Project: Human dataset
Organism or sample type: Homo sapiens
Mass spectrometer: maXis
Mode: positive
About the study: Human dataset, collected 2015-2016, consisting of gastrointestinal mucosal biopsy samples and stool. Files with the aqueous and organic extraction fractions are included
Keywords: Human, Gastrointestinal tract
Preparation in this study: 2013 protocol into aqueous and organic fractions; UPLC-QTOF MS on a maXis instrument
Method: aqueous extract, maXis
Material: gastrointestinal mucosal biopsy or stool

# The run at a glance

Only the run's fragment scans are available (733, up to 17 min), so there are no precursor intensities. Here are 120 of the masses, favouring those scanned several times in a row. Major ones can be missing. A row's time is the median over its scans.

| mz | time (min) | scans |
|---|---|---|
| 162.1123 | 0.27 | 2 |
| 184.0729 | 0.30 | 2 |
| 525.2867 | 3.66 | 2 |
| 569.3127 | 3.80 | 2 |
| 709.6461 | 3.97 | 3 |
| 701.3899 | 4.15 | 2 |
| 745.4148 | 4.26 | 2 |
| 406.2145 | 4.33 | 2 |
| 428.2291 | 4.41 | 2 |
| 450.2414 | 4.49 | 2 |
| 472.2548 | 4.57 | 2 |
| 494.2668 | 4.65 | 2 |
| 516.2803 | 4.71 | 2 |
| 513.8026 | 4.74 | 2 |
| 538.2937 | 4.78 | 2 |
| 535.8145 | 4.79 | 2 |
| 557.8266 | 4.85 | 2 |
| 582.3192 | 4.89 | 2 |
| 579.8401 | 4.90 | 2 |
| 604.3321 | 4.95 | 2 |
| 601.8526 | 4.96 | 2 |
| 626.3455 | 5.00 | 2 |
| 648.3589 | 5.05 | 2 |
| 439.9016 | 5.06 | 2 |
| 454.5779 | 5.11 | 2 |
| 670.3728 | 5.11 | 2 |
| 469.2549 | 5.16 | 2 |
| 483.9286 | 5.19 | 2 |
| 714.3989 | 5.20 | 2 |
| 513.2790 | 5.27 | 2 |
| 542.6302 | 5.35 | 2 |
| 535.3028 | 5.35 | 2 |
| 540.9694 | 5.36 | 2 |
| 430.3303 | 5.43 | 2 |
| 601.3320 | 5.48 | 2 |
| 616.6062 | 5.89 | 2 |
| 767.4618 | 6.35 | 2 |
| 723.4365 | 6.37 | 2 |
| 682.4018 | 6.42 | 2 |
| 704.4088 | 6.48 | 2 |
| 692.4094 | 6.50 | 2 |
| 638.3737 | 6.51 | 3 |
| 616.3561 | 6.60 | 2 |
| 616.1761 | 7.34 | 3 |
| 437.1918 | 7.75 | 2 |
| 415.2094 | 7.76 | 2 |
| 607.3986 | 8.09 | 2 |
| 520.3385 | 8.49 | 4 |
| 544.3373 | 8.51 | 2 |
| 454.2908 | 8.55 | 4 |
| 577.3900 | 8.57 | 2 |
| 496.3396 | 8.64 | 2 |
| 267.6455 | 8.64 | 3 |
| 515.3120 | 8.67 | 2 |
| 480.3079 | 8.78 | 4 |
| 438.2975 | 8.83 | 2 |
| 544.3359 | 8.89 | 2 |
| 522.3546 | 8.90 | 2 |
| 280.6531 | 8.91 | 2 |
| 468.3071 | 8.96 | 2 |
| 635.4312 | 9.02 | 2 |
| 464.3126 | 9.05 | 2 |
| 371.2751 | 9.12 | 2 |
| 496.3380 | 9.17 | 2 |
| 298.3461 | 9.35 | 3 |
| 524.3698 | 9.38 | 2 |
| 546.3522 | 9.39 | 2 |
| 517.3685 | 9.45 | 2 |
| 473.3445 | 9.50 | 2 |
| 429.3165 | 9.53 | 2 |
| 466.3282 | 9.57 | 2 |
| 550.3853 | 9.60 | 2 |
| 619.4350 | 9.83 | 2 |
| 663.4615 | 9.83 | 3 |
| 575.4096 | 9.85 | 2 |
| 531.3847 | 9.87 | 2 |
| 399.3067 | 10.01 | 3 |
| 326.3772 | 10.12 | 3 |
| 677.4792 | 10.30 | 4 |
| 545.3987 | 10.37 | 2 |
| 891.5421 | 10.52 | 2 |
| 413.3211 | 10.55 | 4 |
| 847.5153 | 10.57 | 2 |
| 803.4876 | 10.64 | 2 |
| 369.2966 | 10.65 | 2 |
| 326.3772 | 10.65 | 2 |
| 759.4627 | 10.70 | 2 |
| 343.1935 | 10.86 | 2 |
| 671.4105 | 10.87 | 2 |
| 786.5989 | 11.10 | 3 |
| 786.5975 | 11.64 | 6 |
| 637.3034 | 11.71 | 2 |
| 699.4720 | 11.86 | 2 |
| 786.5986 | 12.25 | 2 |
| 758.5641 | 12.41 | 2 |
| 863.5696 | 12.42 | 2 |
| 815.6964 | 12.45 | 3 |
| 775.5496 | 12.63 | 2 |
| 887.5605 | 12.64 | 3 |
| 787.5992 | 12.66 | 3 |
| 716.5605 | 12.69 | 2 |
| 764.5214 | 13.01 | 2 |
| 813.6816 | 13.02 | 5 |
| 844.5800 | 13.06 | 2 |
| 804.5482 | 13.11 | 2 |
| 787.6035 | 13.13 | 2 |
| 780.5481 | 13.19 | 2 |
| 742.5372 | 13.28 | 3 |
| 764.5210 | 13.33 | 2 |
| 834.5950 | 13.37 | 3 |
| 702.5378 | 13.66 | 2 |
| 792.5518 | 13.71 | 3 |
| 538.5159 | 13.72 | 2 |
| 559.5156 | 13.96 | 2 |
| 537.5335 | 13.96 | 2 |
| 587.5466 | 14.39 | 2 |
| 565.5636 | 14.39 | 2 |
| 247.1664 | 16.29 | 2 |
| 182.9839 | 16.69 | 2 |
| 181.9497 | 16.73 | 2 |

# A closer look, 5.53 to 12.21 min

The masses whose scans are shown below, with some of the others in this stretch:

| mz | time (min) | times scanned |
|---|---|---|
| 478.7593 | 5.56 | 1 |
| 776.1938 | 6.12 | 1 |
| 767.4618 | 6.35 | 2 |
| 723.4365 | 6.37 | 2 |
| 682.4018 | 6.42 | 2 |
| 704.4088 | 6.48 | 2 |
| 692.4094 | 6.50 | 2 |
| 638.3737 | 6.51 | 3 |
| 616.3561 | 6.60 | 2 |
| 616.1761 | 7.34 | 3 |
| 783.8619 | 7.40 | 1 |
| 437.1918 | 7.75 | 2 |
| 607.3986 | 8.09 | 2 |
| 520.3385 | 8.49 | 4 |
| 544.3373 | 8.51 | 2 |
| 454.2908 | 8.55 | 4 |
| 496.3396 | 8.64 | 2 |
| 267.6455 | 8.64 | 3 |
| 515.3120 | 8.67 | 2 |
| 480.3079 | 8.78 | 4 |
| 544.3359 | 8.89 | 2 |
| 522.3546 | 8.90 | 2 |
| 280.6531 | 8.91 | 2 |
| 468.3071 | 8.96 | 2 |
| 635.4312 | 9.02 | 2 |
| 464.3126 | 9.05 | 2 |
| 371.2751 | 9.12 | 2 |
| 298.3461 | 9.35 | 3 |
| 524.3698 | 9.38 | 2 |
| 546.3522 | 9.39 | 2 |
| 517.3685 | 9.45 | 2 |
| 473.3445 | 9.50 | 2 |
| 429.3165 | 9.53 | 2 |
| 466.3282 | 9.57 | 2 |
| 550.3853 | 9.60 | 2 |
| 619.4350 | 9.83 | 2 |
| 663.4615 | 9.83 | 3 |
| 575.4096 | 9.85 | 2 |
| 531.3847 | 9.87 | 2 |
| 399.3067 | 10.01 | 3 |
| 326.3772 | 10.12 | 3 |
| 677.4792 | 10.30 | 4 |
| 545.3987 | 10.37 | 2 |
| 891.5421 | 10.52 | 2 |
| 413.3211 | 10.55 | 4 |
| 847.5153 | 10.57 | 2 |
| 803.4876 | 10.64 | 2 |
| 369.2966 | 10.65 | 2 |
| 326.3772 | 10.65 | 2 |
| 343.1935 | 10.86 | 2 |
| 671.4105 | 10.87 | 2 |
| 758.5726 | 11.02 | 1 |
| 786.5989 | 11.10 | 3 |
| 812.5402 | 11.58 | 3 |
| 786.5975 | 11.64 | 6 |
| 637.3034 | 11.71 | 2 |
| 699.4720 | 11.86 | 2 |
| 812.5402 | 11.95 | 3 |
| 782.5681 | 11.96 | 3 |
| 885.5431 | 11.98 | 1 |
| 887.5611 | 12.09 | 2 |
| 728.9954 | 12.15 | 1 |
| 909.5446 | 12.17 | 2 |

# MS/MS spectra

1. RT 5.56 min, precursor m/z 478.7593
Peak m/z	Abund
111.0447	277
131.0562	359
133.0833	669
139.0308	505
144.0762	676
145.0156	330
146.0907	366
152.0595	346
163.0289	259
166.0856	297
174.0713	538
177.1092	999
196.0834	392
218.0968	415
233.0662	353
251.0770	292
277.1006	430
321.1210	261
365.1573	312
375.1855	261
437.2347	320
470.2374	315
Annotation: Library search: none. Formula: undetermined. By mass alone: 146.0907 C5H12N3O2+, 111.0447 C6H7O2+.

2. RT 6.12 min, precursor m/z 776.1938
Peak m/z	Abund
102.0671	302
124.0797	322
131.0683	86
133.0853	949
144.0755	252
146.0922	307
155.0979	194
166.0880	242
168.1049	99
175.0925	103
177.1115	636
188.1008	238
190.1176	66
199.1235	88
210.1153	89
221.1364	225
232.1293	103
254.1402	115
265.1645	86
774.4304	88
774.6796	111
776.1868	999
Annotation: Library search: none. Formula: undetermined. By mass alone: 144.0755 C5H10N3O2+.

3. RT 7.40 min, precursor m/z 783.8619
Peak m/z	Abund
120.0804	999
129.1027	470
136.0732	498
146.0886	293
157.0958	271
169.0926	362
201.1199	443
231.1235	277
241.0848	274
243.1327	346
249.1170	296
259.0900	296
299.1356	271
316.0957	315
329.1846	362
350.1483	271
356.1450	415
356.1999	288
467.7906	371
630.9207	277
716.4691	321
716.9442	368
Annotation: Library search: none. Formula: undetermined. By mass alone: 129.1027 C6H13N2O+, 120.0804 C8H10N+. Often a marker: 120.0804 (phenylalanine immonium); isomers are possible.

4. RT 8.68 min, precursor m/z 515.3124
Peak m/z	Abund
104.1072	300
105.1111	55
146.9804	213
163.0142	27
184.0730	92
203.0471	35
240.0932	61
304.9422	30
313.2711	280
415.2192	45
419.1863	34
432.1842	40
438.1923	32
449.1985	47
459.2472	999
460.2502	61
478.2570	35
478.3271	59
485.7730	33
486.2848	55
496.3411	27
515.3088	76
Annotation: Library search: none. Formula: undetermined. Mass differences fit C4H8 to 459.2472. By mass alone: 104.1072 C5H14NO+. Often a marker: 104.1072 (choline); isomers are possible.

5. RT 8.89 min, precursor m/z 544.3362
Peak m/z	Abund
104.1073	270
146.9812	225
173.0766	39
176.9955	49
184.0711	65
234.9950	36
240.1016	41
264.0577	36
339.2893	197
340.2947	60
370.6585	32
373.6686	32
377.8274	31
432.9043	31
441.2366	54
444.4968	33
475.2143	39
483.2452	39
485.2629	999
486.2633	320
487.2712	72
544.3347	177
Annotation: C26H52NNaO7P+; most likely C26H52NO7P as [M+Na]+. No structure assigned. (p = 0.94). Class: Glycerophospholipids.
Fragment ions: 104.1073 = C5H14NO+; 146.9812 = C2H5NaO4P+; 339.2893 = C21H39O3+; 441.2366 = C21H39NaO6P+; 485.2629 = C23H43NaO7P+; 544.3347 = C26H52NNaO7P+ precursor

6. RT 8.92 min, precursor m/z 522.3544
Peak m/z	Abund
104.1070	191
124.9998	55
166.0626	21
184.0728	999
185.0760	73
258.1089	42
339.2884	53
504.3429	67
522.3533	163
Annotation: Appears at about the same time as scan 5, and together they fit one molecule, C26H52NO7P, as [M+Na]+ there and [M+H]+ here. Fragments are those of a lysophosphatidylcholine. Mass fits LPC 18:1, C26H52NO7P, as [M+H]+.
Fragment ions: 104.1070 = C5H14NO+; 124.9998 = C2H6O4P+; 184.0728 = C5H15NO4P+; 258.1089 = C8H21NO6P+; 339.2884 = C21H39O3+; 504.3429 = C26H51NO6P+; 522.3533 = C26H53NO7P+ precursor

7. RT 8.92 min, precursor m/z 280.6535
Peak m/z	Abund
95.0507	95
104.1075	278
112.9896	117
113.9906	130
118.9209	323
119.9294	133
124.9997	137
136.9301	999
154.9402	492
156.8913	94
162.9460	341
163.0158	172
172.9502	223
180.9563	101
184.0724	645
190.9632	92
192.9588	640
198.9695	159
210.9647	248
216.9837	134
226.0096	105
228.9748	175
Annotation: Reads as inorganic or metal-containing ion. (p = 0.80)

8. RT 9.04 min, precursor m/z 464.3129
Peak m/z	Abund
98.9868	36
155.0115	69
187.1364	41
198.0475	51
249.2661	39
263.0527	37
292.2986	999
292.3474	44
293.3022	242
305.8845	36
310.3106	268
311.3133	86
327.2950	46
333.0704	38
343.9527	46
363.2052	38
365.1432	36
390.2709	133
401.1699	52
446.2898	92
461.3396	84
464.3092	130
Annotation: Likely the lipid LPE O-18:2 (C23H46NO6P, [M+H]+). (p = 0.75).
Fragment ions: 292.2986 = C20H38N+; 310.3106 = C20H40NO+; 464.3092 = C23H47NO6P+ precursor

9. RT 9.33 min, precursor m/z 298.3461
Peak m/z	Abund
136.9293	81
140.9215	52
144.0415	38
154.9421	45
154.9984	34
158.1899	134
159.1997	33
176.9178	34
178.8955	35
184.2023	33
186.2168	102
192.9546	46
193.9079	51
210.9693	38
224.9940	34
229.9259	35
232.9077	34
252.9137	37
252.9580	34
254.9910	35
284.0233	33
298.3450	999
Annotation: Ion formula probably C20H44N+.

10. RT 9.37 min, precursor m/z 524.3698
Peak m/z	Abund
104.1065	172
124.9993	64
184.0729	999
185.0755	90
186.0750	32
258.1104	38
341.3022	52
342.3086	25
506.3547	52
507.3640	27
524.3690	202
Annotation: Fragments are those of a lysophosphatidylcholine. Mass fits LPC 18:0, C26H54NO7P, as [M+H]+.
Fragment ions: 104.1065 = C5H14NO+; 124.9993 = C2H6O4P+; 184.0729 = C5H15NO4P+; 341.3022 = C21H41O3+; 506.3547 = C26H53NO6P+; 524.3690 = C26H55NO7P+ precursor

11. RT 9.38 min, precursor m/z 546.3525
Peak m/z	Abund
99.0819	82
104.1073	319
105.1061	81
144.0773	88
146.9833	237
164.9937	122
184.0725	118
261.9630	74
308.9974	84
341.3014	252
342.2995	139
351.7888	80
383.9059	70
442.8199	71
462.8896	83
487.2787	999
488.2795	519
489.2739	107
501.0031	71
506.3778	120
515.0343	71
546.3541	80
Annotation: Elutes with scan 10, and together they fit one molecule, C26H54NO7P, as [M+H]+ there and [M+Na]+ here. Likely the lipid LPC 18:0 (C26H54NO7P, [M+Na]+). (p = 0.70).
Fragment ions: 104.1073 = C5H14NO+; 146.9833 = C4H4O4P+; 341.3014 = C21H41O3+; 342.2995 = C20H40NO3+; 487.2787 = C23H45NaO7P+; 546.3541 = C26H54NNaO7P+ precursor

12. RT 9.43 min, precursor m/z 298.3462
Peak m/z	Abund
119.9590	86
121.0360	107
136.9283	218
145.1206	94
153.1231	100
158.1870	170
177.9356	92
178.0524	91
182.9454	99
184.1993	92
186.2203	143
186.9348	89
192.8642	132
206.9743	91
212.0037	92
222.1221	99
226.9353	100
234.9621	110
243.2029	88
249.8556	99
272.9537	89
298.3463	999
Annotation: Ion formula probably C20H44N+.

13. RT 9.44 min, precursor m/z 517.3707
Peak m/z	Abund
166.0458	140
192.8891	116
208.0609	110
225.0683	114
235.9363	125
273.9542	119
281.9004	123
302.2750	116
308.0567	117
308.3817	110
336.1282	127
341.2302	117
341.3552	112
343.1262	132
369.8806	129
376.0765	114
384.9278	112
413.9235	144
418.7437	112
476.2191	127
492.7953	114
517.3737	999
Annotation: Ion formula probably C26H54NaO8+. Another ion of the same compound would help confirm this. Some main peaks are unassigned, so the spectrum may be mixed.

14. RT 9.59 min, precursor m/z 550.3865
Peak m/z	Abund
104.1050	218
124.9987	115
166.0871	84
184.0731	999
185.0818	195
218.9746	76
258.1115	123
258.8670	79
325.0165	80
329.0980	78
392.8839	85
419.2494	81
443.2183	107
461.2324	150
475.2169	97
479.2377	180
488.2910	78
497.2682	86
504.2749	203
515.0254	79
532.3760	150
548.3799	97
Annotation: Tentatively the lipid LPC 20:1 (C28H56NO7P, [M+H]+). (p = 0.58).
Fragment ions: 124.9987 = C2H6O4P+; 166.0871 = C9H12NO2+; 184.0731 = C5H15NO4P+; 185.0818 = C9H13O4+; 532.3760 = C28H55NO6P+

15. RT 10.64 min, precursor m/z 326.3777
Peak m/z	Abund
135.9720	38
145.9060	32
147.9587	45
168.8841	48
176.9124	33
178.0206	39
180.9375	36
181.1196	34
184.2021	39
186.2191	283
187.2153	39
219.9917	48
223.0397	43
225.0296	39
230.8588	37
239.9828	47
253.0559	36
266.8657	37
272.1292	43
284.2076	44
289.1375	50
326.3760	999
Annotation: Ion formula probably C22H48N+.

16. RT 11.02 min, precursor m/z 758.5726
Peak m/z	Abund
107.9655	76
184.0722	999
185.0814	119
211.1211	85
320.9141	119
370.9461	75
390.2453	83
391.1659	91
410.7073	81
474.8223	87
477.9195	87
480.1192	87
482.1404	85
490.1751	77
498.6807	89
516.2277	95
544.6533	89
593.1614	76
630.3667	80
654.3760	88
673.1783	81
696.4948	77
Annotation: C42H81NO8P+; most likely C42H80NO8P as [M+H]+. No structure assigned. This scan alone may not settle the call. (p = 0.79).
Fragment ions: 184.0722 = C5H15NO4P+; 185.0814 = C9H13O4+; 696.4948 = C39H71NO7P+

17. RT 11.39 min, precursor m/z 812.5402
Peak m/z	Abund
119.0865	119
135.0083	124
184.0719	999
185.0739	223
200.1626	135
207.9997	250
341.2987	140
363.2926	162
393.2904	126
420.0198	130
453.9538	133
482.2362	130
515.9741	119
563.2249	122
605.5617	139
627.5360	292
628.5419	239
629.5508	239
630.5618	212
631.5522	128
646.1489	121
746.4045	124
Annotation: Likely the lipid PS 38:4 (C44H78NO10P, [M+H]+). (p = 0.75).
Fragment ions: 119.0865 = C9H11+; 184.0719 = C5H15NO4P+; 200.1626 = C11H22NO2+; 207.9997 = C5H7NO6P+; 605.5617 = C43H73O+; 627.5360 = C41H71O4+; 628.5419 = C37H75NO4P+; 629.5508 = C41H73O4+

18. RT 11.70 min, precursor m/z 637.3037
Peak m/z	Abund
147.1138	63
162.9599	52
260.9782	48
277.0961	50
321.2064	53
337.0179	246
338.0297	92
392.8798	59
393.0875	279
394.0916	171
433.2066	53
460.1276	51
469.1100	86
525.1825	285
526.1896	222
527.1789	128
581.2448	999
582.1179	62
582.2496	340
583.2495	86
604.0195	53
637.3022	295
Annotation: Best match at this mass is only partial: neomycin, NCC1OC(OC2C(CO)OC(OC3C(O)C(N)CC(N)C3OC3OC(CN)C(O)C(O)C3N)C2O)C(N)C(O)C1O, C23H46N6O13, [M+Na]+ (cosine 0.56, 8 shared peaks). Formula: undetermined. Mass differences fit C4H8 to 581.2448.

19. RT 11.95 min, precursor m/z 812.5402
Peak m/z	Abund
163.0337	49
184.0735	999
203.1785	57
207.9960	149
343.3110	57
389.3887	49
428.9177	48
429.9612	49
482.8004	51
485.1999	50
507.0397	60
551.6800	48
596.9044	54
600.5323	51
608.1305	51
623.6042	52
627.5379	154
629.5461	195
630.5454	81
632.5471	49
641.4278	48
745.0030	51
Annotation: Likely the lipid PS 38:4 (C44H78NO10P, [M+H]+). (p = 0.75).
Fragment ions: 184.0735 = C5H15NO4P+; 203.1785 = C15H23+; 600.5323 = C39H70NO3+; 627.5379 = C41H71O4+; 629.5461 = C41H73O4+; 630.5454 = C40H72NO4+

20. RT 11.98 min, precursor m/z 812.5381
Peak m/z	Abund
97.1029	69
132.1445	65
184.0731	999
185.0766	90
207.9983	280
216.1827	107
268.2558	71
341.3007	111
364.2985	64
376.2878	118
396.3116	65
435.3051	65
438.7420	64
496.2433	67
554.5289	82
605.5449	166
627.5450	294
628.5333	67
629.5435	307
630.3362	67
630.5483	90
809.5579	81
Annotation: Tentatively the lipid PS 38:4 (C44H78NO10P, [M+H]+). (p = 0.64).
Fragment ions: 184.0731 = C5H15NO4P+; 207.9983 = C5H7NO6P+; 396.3116 = C23H42NO4+; 435.3051 = C33H39+; 496.2433 = C25H39NO7P+; 554.5289 = C38H68NO+; 627.5450 = C38H76O4P+; 630.3362 = C31H53NO10P+

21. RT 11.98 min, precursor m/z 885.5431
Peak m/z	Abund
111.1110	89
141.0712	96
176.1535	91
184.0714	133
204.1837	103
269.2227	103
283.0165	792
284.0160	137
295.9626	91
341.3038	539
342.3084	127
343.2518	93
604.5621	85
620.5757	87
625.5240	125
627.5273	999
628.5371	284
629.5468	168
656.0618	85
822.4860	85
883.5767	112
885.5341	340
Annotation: Likely the lipid PI 36:2 (C45H83O13P, [M+Na]+). (p = 0.75).
Fragment ions: 341.3038 = C21H41O3+; 625.5240 = C36H75NaO4P+; 885.5341 = C45H83NaO13P+ precursor

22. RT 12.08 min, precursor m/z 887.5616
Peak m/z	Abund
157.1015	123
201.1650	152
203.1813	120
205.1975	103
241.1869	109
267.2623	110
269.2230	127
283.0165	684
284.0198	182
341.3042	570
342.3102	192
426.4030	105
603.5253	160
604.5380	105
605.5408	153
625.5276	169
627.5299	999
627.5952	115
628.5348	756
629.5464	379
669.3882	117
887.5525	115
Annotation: C47H84O13P+; most likely C47H83O13P as [M+H]+. No structure assigned. (p = 0.75). Class: Glycerophospholipids.
Fragment ions: 157.1015 = C12H13+; 283.0165 = C15H8O4P+; 341.3042 = C21H41O3+; 629.5464 = C41H73O4+; 887.5525 = C47H84O13P+ precursor

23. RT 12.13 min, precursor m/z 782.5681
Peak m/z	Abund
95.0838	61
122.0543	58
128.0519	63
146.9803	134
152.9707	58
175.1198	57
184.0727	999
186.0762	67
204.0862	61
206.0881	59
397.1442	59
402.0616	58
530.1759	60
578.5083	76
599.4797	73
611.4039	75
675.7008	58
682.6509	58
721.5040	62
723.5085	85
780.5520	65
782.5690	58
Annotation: C44H81NO8P+; most likely C44H80NO8P as [M+H]+. No structure assigned. (p = 0.90). Class: Glycerophospholipids.
Fragment ions: 184.0727 = C5H15NO4P+; 204.0862 = C8H14NO5+; 611.4039 = C34H60O7P+; 782.5690 = C44H81NO8P+ precursor

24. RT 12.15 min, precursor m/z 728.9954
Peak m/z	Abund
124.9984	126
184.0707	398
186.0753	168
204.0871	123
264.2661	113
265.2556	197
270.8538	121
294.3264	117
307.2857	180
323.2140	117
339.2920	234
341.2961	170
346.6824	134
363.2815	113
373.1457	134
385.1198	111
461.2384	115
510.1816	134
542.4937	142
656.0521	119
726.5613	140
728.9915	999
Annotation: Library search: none. Formula: undetermined.

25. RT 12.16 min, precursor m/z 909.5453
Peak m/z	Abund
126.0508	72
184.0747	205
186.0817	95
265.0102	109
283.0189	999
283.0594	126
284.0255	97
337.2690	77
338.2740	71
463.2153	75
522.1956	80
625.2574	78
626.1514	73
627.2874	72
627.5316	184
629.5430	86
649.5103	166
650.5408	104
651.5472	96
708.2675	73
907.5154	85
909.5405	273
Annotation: C47H83NaO13P+; most likely C47H83O13P as [M+Na]+. No structure assigned. (p = 0.75). Class: Glycerophospholipids.
Fragment ions: 283.0594 = C16H11O5+; 337.2690 = C19H38NaO3+; 909.5405 = C47H83NaO13P+ precursor

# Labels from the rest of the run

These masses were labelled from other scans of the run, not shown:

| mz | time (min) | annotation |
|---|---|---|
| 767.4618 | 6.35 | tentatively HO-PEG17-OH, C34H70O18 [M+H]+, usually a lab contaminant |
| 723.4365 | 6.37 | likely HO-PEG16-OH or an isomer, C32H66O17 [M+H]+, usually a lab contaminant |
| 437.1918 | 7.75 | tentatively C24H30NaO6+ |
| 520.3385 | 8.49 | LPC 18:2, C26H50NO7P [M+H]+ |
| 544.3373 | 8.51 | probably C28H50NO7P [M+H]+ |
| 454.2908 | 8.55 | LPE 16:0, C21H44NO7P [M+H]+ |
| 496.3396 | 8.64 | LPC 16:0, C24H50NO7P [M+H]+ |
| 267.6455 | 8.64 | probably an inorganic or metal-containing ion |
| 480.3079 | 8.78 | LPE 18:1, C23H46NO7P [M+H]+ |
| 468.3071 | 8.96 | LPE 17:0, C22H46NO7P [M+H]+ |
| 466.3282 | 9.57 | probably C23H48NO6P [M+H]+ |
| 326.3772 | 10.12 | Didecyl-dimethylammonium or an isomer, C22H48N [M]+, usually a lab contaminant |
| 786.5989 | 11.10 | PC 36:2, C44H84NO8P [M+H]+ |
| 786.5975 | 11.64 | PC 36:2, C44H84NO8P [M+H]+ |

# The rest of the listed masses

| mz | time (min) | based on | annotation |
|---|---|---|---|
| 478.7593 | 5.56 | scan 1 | unassigned |
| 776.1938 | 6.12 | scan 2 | unassigned |
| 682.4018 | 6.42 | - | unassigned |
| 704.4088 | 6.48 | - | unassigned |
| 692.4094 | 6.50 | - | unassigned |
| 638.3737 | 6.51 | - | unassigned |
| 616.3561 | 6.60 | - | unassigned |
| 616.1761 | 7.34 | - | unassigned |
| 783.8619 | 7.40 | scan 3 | unassigned |
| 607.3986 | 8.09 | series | likely a PEG-type polymer or detergent, one of a series with steps of C2H4O |
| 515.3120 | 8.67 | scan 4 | unassigned |
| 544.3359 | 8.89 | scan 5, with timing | probably [M+Na]+ of the molecule that gives 522.3546 (LPC 18:1) |
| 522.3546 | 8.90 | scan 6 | LPC 18:1, C26H52NO7P [M+H]+ |
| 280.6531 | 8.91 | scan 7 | probably an inorganic or metal-containing ion |
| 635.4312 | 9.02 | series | likely a PEG-type polymer or detergent, one of a series with steps of C2H4O |
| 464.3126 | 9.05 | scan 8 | likely LPE O-18:2, C23H46NO6P [M+H]+ |
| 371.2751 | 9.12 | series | likely a PEG-type polymer or detergent, one of a series with steps of C2H4O |
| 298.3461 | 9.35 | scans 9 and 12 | tentatively C20H44N+ |
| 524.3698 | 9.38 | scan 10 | LPC 18:0, C26H54NO7P [M+H]+ |
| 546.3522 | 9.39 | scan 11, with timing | probably [M+Na]+ of the molecule that gives 524.3698 (LPC 18:0) |
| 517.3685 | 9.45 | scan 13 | tentatively C26H54NaO8+ (the spectrum may be mixed) |
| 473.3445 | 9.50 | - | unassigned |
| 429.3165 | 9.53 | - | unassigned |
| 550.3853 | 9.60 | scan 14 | tentatively LPC 20:1, C28H56NO7P [M+H]+ |
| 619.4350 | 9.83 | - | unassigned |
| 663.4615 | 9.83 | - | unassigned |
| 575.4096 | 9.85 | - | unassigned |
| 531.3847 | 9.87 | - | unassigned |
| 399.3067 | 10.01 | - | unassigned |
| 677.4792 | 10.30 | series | likely a PEG-type polymer or detergent, one of a series with steps of C2H4O |
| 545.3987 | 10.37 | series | likely a PEG-type polymer or detergent, one of a series with steps of C2H4O |
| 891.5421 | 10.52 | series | likely a PEG-type polymer or detergent, one of a series with steps of C2H4O |
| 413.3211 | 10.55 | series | likely a PEG-type polymer or detergent, one of a series with steps of C2H4O |
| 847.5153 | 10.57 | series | likely a PEG-type polymer or detergent, one of a series with steps of C2H4O |
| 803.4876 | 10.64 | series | likely a PEG-type polymer or detergent, one of a series with steps of C2H4O |
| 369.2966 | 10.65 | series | likely a PEG-type polymer or detergent, one of a series with steps of C2H4O |
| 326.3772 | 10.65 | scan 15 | tentatively C22H48N+ |
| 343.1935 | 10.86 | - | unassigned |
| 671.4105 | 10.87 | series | likely a PEG-type polymer or detergent, one of a series with steps of C2H4O |
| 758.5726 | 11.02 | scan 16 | probably C42H80NO8P [M+H]+ |
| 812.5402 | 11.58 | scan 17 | likely PS 38:4, C44H78NO10P [M+H]+ |
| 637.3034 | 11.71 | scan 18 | unassigned |
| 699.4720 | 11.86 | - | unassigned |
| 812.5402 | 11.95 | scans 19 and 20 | likely PS 38:4, C44H78NO10P [M+H]+ |
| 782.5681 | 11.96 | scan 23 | probably C44H80NO8P [M+H]+ |
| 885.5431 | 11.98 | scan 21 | likely PI 36:2, C45H83O13P [M+Na]+ |
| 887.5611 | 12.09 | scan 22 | probably C47H83O13P [M+H]+ |
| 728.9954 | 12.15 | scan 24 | unassigned |
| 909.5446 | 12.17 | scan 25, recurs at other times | probably C47H83O13P [M+Na]+ (perhaps background, or a peak's tail) |

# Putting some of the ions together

- At 8.90 min, 2 masses probably come from one molecule, LPC 18:1 (C26H52NO7P): 522.3546 [M+H]+ and 544.3359 [M+Na]+.
- At 9.38 min, 2 masses probably come from one molecule, LPC 18:0 (C26H54NO7P): 524.3698 [M+H]+ and 546.3522 [M+Na]+.